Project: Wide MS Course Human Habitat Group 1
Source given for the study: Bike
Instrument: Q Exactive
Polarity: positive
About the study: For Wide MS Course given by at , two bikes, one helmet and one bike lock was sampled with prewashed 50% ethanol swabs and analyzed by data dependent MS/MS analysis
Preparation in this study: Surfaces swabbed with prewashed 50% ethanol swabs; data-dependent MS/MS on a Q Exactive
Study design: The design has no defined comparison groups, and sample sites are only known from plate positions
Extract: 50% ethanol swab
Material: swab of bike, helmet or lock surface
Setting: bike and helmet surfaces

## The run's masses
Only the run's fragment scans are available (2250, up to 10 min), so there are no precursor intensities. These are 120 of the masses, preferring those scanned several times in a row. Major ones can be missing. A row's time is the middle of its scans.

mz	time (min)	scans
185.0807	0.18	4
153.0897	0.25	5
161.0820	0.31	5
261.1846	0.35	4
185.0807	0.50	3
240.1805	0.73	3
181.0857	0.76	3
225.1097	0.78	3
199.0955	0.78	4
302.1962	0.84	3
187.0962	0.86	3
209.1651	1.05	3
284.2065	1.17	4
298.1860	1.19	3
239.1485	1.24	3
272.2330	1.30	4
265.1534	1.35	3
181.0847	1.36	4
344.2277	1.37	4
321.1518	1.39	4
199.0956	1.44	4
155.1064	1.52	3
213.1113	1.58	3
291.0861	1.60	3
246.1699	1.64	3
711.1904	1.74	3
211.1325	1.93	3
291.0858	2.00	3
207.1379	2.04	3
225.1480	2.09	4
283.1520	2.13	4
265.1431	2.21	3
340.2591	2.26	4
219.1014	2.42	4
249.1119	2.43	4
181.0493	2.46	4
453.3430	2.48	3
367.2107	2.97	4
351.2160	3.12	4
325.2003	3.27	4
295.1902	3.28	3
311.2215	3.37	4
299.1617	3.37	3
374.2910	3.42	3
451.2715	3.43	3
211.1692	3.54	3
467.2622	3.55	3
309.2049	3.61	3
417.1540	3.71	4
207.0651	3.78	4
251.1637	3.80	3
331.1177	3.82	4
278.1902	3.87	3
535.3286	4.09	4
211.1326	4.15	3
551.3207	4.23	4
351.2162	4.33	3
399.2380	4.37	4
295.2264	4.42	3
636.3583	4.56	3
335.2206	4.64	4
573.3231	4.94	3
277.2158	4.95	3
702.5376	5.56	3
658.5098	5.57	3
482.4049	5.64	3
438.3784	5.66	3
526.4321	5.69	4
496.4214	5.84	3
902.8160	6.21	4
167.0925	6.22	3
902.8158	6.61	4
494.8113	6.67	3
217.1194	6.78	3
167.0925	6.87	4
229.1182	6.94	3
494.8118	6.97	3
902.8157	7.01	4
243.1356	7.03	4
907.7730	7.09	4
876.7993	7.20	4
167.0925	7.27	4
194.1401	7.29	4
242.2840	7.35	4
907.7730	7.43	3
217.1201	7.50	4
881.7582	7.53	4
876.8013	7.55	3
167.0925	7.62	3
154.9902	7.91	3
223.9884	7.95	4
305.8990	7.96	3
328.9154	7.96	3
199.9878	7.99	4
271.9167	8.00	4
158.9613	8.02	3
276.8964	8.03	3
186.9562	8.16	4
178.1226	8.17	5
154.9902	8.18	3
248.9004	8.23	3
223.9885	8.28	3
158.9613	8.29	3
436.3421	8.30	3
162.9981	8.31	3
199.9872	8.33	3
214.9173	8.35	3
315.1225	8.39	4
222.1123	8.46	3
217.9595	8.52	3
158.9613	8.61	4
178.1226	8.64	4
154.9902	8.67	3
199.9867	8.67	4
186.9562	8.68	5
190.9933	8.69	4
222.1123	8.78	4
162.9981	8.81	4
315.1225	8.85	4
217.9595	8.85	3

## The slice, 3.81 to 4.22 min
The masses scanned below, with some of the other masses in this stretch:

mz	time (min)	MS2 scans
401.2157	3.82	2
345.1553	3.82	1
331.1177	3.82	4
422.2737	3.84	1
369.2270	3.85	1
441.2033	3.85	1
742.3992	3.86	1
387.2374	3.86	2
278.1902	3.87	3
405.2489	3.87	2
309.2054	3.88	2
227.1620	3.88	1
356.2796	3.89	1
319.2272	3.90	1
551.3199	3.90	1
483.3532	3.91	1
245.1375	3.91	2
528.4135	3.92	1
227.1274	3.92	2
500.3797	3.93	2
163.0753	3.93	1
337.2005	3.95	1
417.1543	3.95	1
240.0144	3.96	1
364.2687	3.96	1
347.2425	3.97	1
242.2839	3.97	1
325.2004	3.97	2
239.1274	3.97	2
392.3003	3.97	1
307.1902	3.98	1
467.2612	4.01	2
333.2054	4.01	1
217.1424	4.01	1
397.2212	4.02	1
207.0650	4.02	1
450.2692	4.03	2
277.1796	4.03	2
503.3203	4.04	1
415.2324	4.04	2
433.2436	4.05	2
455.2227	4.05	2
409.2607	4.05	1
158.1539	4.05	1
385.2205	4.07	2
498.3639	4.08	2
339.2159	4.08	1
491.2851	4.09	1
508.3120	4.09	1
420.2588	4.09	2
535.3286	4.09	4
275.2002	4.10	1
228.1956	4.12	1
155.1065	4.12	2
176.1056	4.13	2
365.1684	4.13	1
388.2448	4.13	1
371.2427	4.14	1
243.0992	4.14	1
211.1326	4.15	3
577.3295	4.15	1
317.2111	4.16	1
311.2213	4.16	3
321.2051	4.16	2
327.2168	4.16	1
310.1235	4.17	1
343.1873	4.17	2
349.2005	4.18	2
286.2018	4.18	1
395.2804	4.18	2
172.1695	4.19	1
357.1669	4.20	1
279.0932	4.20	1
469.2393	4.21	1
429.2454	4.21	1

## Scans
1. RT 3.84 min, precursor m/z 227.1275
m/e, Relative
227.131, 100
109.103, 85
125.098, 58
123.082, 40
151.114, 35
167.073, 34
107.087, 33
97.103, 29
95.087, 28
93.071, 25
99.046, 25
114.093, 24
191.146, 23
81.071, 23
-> No annotation.

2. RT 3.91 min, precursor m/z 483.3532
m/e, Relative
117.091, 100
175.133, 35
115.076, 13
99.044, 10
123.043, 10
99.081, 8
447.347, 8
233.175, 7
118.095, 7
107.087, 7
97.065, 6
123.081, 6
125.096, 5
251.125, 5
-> [M+H]+ of C24H50O9; best candidate, uncertain: PPG (8), CC(O)COC(C)COC(C)COC(C)COC(C)COC(C)COC(C)COC(C)CO. Likely class: Organooxygen compounds. This scan alone may not settle the call.
Ranked candidates for C24H50O9 [M+H]+:
- PPG (8), CC(O)COC(C)COC(C)COC(C)COC(C)COC(C)COC(C)COC(C)CO: 0.55
- OCCCOCCCOCCCOCCCOCCCOCCCOCCCOCCCO: 0.03
- something else: 0.42

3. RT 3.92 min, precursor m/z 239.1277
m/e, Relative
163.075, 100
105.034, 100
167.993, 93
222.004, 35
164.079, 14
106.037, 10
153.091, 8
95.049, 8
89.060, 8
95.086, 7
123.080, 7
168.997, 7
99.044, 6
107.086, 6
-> Assigned product ions: 163.075 C10H11O2+, 153.091 C9H13O2+, 105.034 C7H5O+. Likely formula C13H18O4 ([M+H]+, ion C13H19O4+). Likely class: Benzene and substituted derivatives.
Ranked candidates for C13H18O4 [M+H]+:
- 1-(2-hydroxypropoxy)propan-2-yl benzoate, CC(O)COCC(C)OC(=O)c1ccccc1: 0.18
- [(4S,5S)-4,5-dihydroxyhexan-2-yl] benzoate, CC(CC(O)C(C)O)OC(=O)c1ccccc1: 0.05
- something else: 0.77

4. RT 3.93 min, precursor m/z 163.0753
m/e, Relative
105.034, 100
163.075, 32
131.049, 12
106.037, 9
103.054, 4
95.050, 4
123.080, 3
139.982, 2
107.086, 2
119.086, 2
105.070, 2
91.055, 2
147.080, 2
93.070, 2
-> Assigned product ions: 131.049 C9H7O+, 105.034 C7H5O+, 103.054 C8H7+, 95.050 C6H7O+. Composition C10H11O2+; not identified further. Possibly formed in the source.

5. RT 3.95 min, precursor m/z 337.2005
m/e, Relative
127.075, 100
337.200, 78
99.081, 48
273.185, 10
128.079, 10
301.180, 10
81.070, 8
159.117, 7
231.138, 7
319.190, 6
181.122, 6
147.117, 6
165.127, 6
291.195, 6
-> Fragments: 127.075 C7H11O2+, 99.081 C6H11O+. Likely formula C19H28O5 ([M+H]+, ion C19H29O5+).

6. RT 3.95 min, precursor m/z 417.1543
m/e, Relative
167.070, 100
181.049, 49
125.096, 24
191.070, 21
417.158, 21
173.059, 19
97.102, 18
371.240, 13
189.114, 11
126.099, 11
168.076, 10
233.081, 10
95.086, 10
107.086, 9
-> Assigned ions: 191.070 C11H11O3+, 181.049 C9H9O4+, 173.059 C11H9O2+, 167.070 C9H11O3+, 125.096 C8H13O+, 97.102 C7H13+. Best ion formula, uncertain: C22H25O8+.

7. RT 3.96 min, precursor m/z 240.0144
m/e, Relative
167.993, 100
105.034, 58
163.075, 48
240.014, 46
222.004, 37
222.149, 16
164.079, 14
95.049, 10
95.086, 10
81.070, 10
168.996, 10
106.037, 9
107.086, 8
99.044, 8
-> Peaks explained: 222.004 C10H8NOS2+, 167.993 C7H6NS2+, 105.034 C7H5O+, 95.049 C6H7O+. Likely formula C10H9NO2S2 ([M+H]+, ion C10H10NO2S2+).
Ranked candidates for C10H9NO2S2 [M+H]+:
- 3-(1,3-benzothiazol-2-ylsulfanyl)propanoic acid, O=C(O)CCSc1nc2ccccc2s1: 0.48
- 3-(1,3-benzothiazol-2-ylsulfanyl)-2-hydroxypropanal, O=CC(O)CSc1nc2ccccc2s1: 0.03
- something else: 0.49

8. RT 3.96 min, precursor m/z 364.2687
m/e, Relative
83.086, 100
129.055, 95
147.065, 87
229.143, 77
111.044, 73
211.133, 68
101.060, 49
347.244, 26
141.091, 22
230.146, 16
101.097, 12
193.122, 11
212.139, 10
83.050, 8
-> Assigned ions: 129.055 C6H9O3+, 83.086 C6H11+. Likely formula C18H34O6 ([M+NH4]+, ion C18H38NO6+).
Ranked candidates for C18H34O6 [M+NH4]+:
- bis(6-hydroxyhexyl) hexanedioate, O=C(CCCCC(=O)OCCCCCCO)OCCCCCCO: 0.26
- something else: 0.74

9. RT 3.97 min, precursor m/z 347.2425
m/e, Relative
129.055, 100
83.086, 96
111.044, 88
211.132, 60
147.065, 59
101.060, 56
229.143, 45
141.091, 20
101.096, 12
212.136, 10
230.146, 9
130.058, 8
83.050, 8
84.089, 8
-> Elutes with scan 8, and together they fit one molecule, C18H34O6, as [M+NH4]+ there and [M+H]+ here. So this ion is probably C18H35O6+.
Ranked candidates for C18H34O6 [M+H]+:
- bis(6-hydroxyhexyl) hexanedioate, O=C(CCCCC(=O)OCCCCCCO)OCCCCCCO: 0.21
- something else: 0.79

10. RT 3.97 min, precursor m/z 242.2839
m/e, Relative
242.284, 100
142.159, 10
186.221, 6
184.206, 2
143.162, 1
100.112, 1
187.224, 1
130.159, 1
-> Fragment formulas: 186.221 C12H28N+, 142.159 C9H20N+. Tetrabutylammonium, C16H36N, [M]+, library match (level 2). SMILES CCCC[N+](CCCC)(CCCC)CCCC Stereochemistry is not determined. Compound class: Organic nitrogen compounds / Organonitrogen compounds.

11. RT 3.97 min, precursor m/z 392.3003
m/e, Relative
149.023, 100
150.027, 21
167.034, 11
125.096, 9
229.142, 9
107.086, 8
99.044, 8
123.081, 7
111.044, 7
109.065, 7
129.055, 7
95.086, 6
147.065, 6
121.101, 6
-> Small ions: 129.055 C6H9O3+, 111.044 C6H7O2+, 109.065 C7H9O+, 107.086 C8H11+, 99.044 C5H7O2+.

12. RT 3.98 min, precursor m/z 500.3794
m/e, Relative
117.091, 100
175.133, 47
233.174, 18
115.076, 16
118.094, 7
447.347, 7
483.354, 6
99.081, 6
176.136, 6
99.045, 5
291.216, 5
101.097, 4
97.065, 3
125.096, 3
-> Elutes with scan 2, and together they fit one molecule, C24H50O9, as [M+H]+ there and [M+NH4]+ here. Peaks explained: 175.133 C9H19O3+, 117.091 C6H13O2+. Likely PPG (8), CC(O)COC(C)COC(C)COC(C)COC(C)COC(C)COC(C)COC(C)CO (C24H50O9, [M+NH4]+). Likely class: Organooxygen compounds.
Ranked candidates for C24H50O9 [M+NH4]+:
- PPG (8), CC(O)COC(C)COC(C)COC(C)COC(C)COC(C)COC(C)COC(C)CO: 0.75
- OCCCOCCCOCCCOCCCOCCCOCCCOCCCOCCCO: 0.05
- CC(O)COC(C)COC(C)COC(C)COCC(C)OCC(C)OCC(C)OCC(C)O: 0.04
- something else: 0.16

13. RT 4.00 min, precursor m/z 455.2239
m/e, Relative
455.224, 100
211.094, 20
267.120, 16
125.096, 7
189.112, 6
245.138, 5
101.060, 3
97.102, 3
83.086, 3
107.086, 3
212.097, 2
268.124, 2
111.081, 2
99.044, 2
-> Fragments: 267.120 C12H20NaO5+, 211.094 C9H16NaO4+. Best ion formula, uncertain: C21H36NaO9+.

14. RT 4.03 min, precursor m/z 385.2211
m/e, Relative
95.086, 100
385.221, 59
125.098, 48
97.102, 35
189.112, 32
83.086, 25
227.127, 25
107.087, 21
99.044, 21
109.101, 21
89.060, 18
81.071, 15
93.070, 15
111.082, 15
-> Best ion formula, uncertain: C20H33O7+. Another ion of the same compound would help confirm this.

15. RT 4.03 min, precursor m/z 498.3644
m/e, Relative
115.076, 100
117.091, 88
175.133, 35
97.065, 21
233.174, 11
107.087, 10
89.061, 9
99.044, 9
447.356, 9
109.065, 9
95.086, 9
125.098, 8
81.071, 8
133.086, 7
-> Peaks explained: 175.133 C9H19O3+, 117.091 C6H13O2+, 115.076 C6H11O2+, 97.065 C6H9O+. Likely formula C24H48O9 ([M+NH4]+, ion C24H52NO9+).

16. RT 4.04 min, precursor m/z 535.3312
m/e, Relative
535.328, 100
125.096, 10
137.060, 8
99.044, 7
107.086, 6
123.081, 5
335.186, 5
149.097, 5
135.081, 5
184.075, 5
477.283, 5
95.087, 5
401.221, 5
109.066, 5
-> Small ions: 125.096 C8H13O+, 107.086 C8H11+, 99.044 C5H7O2+.

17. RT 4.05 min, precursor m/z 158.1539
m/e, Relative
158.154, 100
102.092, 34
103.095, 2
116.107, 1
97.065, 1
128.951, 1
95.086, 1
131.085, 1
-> Likely formula C9H19NO ([M+H]+, ion C9H20NO+).
Ranked candidates for C9H19NO [M+H]+:
- N-(2-methylpropyl)pentanamide, CCCCC(=O)NCC(C)C: 0.06
- N,N-dibutylformamide, CCCCN(C=O)CCCC: 0.03
- 3-methyl-N-(2-methylpropyl)butanamide, CC(C)CNC(=O)CC(C)C: 0.03
- something else: 0.88

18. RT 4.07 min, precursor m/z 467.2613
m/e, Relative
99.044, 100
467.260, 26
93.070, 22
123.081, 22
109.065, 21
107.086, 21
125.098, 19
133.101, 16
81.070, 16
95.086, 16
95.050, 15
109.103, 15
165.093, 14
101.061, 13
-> Small ions: 133.101 C10H13+, 109.065 C7H9O+, 107.086 C8H11+, 99.044 C5H7O2+, 93.070 C7H9+.

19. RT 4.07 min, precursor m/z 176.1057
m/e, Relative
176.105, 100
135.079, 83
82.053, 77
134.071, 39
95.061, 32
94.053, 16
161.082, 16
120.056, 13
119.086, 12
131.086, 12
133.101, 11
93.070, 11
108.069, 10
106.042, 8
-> Neutral losses: HNCO to 133.101, CH3NO to 131.086. Small ions: 134.071 C7H8N3+, 133.101 C10H13+, 131.086 C10H11+, 120.056 C6H6N3+, 119.086 C9H11+.

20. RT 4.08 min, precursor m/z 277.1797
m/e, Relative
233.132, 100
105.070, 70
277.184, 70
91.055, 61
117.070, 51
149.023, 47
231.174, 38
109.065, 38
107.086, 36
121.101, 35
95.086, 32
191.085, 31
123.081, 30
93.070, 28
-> Neutral losses: CH2O2 to 231.174. Small ions: 117.070 C9H9+, 109.065 C7H9O+, 107.086 C8H11+, 105.070 C8H9+, 91.055 C7H7+.

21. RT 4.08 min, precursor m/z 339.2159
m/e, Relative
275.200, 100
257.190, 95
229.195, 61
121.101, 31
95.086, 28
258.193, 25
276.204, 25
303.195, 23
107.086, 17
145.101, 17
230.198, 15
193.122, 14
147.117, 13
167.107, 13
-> Fragment formulas: 275.200 C18H27O2+, 257.190 C18H25O+. Composition C19H31O5+; not identified further.

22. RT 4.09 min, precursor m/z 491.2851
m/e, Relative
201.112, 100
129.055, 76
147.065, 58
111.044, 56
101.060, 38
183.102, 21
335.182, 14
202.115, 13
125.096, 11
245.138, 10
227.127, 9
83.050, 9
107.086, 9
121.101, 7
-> Fragments: 201.112 C10H17O4+, 147.065 C6H11O4+, 129.055 C6H9O3+. [M+H]+ of C24H42O10; best candidate, uncertain: O=C(CCCCC(=O)OCCCCOC(=O)CCCCC(=O)OCCCCO)OCCCCO. Likely class: Carboxylic acids and derivatives.
Ranked candidates for C24H42O10 [M+H]+:
- O=C(CCCCC(=O)OCCCCOC(=O)CCCCC(=O)OCCCCO)OCCCCO: 0.69
- something else: 0.31

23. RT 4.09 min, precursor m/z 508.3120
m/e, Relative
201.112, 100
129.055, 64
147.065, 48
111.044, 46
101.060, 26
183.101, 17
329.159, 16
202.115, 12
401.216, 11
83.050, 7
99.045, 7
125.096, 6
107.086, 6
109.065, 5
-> Elutes with scan 22, and the two masses fit one molecule, C24H42O10, as [M+H]+ there and [M+NH4]+ here. Fragment formulas: 201.112 C10H17O4+, 147.065 C6H11O4+, 129.055 C6H9O3+, 111.044 C6H7O2+. Likely O=C(CCCCC(=O)OCCCCOC(=O)CCCCC(=O)OCCCCO)OCCCCO (C24H42O10, [M+NH4]+). Likely class: Carboxylic acids and derivatives.
Ranked candidates for C24H42O10 [M+NH4]+:
- O=C(CCCCC(=O)OCCCCOC(=O)CCCCC(=O)OCCCCO)OCCCCO: 0.76
- something else: 0.24

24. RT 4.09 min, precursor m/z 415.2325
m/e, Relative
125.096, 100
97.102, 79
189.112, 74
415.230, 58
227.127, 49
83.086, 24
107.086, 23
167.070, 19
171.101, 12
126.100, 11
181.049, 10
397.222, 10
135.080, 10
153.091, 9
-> Candidate ion formulas, none certain: C21H35O8+ 0.89; C22H31N4O4+ 0.10. If C21H35O8+: peaks explained: 189.112 C9H17O4+, 125.096 C8H13O+, 97.102 C7H13+.

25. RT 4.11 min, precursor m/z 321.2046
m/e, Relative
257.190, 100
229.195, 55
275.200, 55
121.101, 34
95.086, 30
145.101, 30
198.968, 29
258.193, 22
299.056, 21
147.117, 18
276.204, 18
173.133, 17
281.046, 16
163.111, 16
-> Composition C19H29O4+; not identified further.

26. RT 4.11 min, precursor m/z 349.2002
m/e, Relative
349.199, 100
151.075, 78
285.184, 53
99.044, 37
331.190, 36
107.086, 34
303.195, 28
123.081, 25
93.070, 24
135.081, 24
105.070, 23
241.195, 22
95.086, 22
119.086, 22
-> Fragment formulas: 331.190 C20H27O4+, 285.184 C19H25O2+, 151.075 C9H11O2+, 99.044 C5H7O2+. Composition C20H29O5+; not identified further.

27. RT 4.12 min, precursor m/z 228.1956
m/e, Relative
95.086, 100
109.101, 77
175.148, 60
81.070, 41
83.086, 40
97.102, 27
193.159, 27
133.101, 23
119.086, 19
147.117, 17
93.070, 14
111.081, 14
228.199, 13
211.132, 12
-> Assigned product ions: 175.148 C13H19+, 109.101 C8H13+, 95.086 C7H11+. Composition C13H26NO2+; not identified further. Likely class: Fatty Acyls.

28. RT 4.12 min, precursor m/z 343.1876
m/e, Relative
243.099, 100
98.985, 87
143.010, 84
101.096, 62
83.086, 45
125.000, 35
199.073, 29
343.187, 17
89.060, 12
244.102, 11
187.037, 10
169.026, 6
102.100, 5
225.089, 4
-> Peaks explained: 243.099 C8H20O6P+, 143.010 C2H8O5P+, 125.000 C2H6O4P+, 101.096 C6H13O+, 98.985 H4O4P+, 83.086 C6H11+. [M+H]+ of C14H31O7P; best candidate, uncertain: bis(2-butoxyethyl) 2-hydroxyethyl phosphate, CCCCOCCOP(=O)(OCCO)OCCOCCCC. Likely class: Organic phosphoric acids and derivatives.
Ranked candidates for C14H31O7P [M+H]+:
- bis(2-butoxyethyl) 2-hydroxyethyl phosphate, CCCCOCCOP(=O)(OCCO)OCCOCCCC: 0.63
- CCCCOCCOCCOP(=O)(O)OCCOCCCC (in silico): 0.05
- something else: 0.32

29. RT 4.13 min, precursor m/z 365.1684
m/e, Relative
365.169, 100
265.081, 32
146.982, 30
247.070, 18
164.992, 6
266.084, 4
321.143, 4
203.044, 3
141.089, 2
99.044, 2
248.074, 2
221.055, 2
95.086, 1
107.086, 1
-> Comes out with scan 28, and together they fit one molecule, C14H31O7P, as [M+H]+ there and [M+Na]+ here. [M+Na]+ of C14H31O7P; best candidate, uncertain: bis(2-butoxyethyl) 2-hydroxyethyl phosphate, CCCCOCCOP(=O)(OCCO)OCCOCCCC. Likely class: Organic phosphoric acids and derivatives. Another ion of the same compound would help confirm this.

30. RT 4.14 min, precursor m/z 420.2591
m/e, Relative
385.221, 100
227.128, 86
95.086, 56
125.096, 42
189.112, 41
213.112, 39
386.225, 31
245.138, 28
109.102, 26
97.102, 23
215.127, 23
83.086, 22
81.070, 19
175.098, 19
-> Best ion formula, uncertain: C20H38NO8+.

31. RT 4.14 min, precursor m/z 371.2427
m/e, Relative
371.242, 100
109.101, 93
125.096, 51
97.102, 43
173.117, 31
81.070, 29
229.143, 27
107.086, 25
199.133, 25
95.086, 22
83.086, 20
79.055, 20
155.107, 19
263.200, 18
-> Assigned ions: 125.096 C8H13O+, 109.101 C8H13+. C20H35O6+ fits the precursor's mass; [M+H]+ of C20H34O6. Structure not assigned.

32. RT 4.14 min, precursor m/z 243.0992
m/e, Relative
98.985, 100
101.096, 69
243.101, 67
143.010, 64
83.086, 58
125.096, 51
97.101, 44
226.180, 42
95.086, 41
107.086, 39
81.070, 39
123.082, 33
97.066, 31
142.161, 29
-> Composition C13H16NaO3+; not identified further. Another ion of the same compound would help confirm this.

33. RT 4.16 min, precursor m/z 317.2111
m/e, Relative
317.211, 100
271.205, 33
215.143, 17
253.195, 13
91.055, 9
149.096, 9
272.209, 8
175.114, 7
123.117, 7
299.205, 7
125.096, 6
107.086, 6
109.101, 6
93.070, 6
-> Peaks explained: 271.205 C19H27O+, 253.195 C19H25+, 215.143 C15H19O+. Composition C20H29O3+; not identified further.

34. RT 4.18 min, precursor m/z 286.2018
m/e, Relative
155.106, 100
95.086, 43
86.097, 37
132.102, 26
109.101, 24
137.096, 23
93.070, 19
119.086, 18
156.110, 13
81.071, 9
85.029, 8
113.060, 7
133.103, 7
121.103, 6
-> Peaks explained: 155.106 C9H15O2+, 132.102 C6H14NO2+, 95.086 C7H11+, 86.097 C5H12N+. Composition C15H28NO4+; not identified further. Likely class: Carboxylic acids and derivatives.

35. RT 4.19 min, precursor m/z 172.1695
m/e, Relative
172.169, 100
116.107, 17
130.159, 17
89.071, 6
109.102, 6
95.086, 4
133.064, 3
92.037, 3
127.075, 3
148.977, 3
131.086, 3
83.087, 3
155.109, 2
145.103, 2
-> Peaks explained: 130.159 C8H20N+, 116.107 C6H14NO+, 109.102 C8H13+. Likely formula C10H21NO ([M+H]+, ion C10H22NO+).

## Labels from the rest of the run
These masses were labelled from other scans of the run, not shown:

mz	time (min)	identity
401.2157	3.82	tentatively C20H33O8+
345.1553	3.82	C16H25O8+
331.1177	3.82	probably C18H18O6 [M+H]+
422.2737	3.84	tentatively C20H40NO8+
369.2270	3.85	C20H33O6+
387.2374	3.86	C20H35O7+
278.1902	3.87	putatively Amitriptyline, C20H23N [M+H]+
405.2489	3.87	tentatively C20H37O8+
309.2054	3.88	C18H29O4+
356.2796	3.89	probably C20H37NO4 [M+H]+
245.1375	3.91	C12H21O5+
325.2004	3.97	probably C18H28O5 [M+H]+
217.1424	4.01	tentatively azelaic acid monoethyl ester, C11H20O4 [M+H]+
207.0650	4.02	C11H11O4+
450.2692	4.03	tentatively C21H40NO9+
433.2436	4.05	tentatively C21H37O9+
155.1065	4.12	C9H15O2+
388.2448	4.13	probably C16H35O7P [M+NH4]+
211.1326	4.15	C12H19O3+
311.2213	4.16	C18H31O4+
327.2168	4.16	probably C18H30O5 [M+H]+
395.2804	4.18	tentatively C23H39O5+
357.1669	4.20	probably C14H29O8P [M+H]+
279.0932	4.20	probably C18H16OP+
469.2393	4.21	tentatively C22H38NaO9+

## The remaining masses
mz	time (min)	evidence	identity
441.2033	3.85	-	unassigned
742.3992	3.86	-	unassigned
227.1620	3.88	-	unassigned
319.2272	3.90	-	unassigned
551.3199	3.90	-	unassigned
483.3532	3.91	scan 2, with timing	probably [M+H]+ of the molecule that gives 500.3797 (likely PPG (8)), usually a lab contaminant
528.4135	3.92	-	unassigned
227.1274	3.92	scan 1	unassigned
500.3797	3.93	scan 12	likely PPG (8), C24H50O9 [M+NH4]+, usually a lab contaminant
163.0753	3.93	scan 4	C10H11O2+
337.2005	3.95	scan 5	probably C19H28O5 [M+H]+
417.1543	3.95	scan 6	tentatively C22H25O8+
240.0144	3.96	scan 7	probably C10H9NO2S2 [M+H]+
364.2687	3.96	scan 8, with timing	probably [M+NH4]+ of the molecule that gives 347.2425 (C18H34O6)
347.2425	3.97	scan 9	probably C18H34O6 [M+H]+
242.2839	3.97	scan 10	putatively Tetrabutylammonium, C16H36N [M]+, usually a lab contaminant
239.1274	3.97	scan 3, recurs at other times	probably C13H18O4 [M+H]+ (perhaps background, or a peak's tail)
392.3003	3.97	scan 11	unassigned
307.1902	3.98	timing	probably [M+H-H2O]+ of the molecule that gives 325.2004 (C18H28O5)
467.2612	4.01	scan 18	unassigned
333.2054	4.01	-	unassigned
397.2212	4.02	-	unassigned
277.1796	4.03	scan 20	unassigned
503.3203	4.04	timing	probably [M+Na]+ of the molecule that gives 498.3639 (C24H48O9)
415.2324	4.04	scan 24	unassigned
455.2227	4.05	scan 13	tentatively C21H36NaO9+
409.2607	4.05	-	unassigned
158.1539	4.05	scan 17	probably C9H19NO [M+H]+
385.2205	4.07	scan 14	tentatively C20H33O7+
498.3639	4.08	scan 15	probably C24H48O9 [M+NH4]+
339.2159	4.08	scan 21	C19H31O5+
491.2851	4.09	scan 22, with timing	probably [M+H]+ of the molecule that gives 508.3120 (C24H42O10), usually a lab contaminant
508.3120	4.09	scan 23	likely O=C(CCCCC(=O)OCCCCOC(=O)CCCCC(=O)OCCCCO)OCCCCO, C24H42O10 [M+NH4]+, usually a lab contaminant
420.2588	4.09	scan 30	tentatively C20H38NO8+
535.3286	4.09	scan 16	unassigned
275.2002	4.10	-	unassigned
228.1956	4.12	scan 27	C13H26NO2+
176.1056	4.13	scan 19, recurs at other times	unassigned (perhaps background, or a peak's tail)
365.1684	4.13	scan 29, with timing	probably [M+Na]+ of the molecule that gives 343.1873 (tentatively bis(2-butoxyethyl) 2-hydroxyethyl phosphate), usually a lab contaminant
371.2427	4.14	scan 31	probably C20H34O6 [M+H]+
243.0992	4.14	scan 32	probably C13H16NaO3+
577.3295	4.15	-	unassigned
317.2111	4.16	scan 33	C20H29O3+
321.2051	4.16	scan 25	C19H29O4+
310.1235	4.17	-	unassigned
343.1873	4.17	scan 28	tentatively bis(2-butoxyethyl) 2-hydroxyethyl phosphate, C14H31O7P [M+H]+, usually a lab contaminant
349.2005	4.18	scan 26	C20H29O5+
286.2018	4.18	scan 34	C15H28NO4+
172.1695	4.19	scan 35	probably C10H21NO [M+H]+
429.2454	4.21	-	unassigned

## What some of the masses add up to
- At 3.93 min, 2 masses probably come from one molecule, likely PPG (8) (C24H50O9), usually a lab contaminant: 500.3797 [M+NH4]+ and 483.3532 [M+H]+.
- At 3.97 min, 2 masses probably come from one molecule, C18H34O6: 347.2425 [M+H]+ and 364.2687 [M+NH4]+.
- At 3.97 min, 2 masses probably come from one molecule, C18H28O5: 325.2004 [M+H]+ and 307.1902 [M+H-H2O]+.
- At 4.08 min, 2 masses probably come from one molecule, C24H48O9: 498.3639 [M+NH4]+ and 503.3203 [M+Na]+.
- At 4.09 min, 2 masses probably come from one molecule, likely O=C(CCCCC(=O)OCCCCOC(=O)CCCCC(=O)OCCCCO)OCCCCO (C24H42O10), usually a lab contaminant: 508.3120 [M+NH4]+ and 491.2851 [M+H]+.
- At 4.17 min, 2 masses probably come from one molecule, tentatively bis(2-butoxyethyl) 2-hydroxyethyl phosphate (C14H31O7P), usually a lab contaminant: 343.1873 [M+H]+ and 365.1684 [M+Na]+.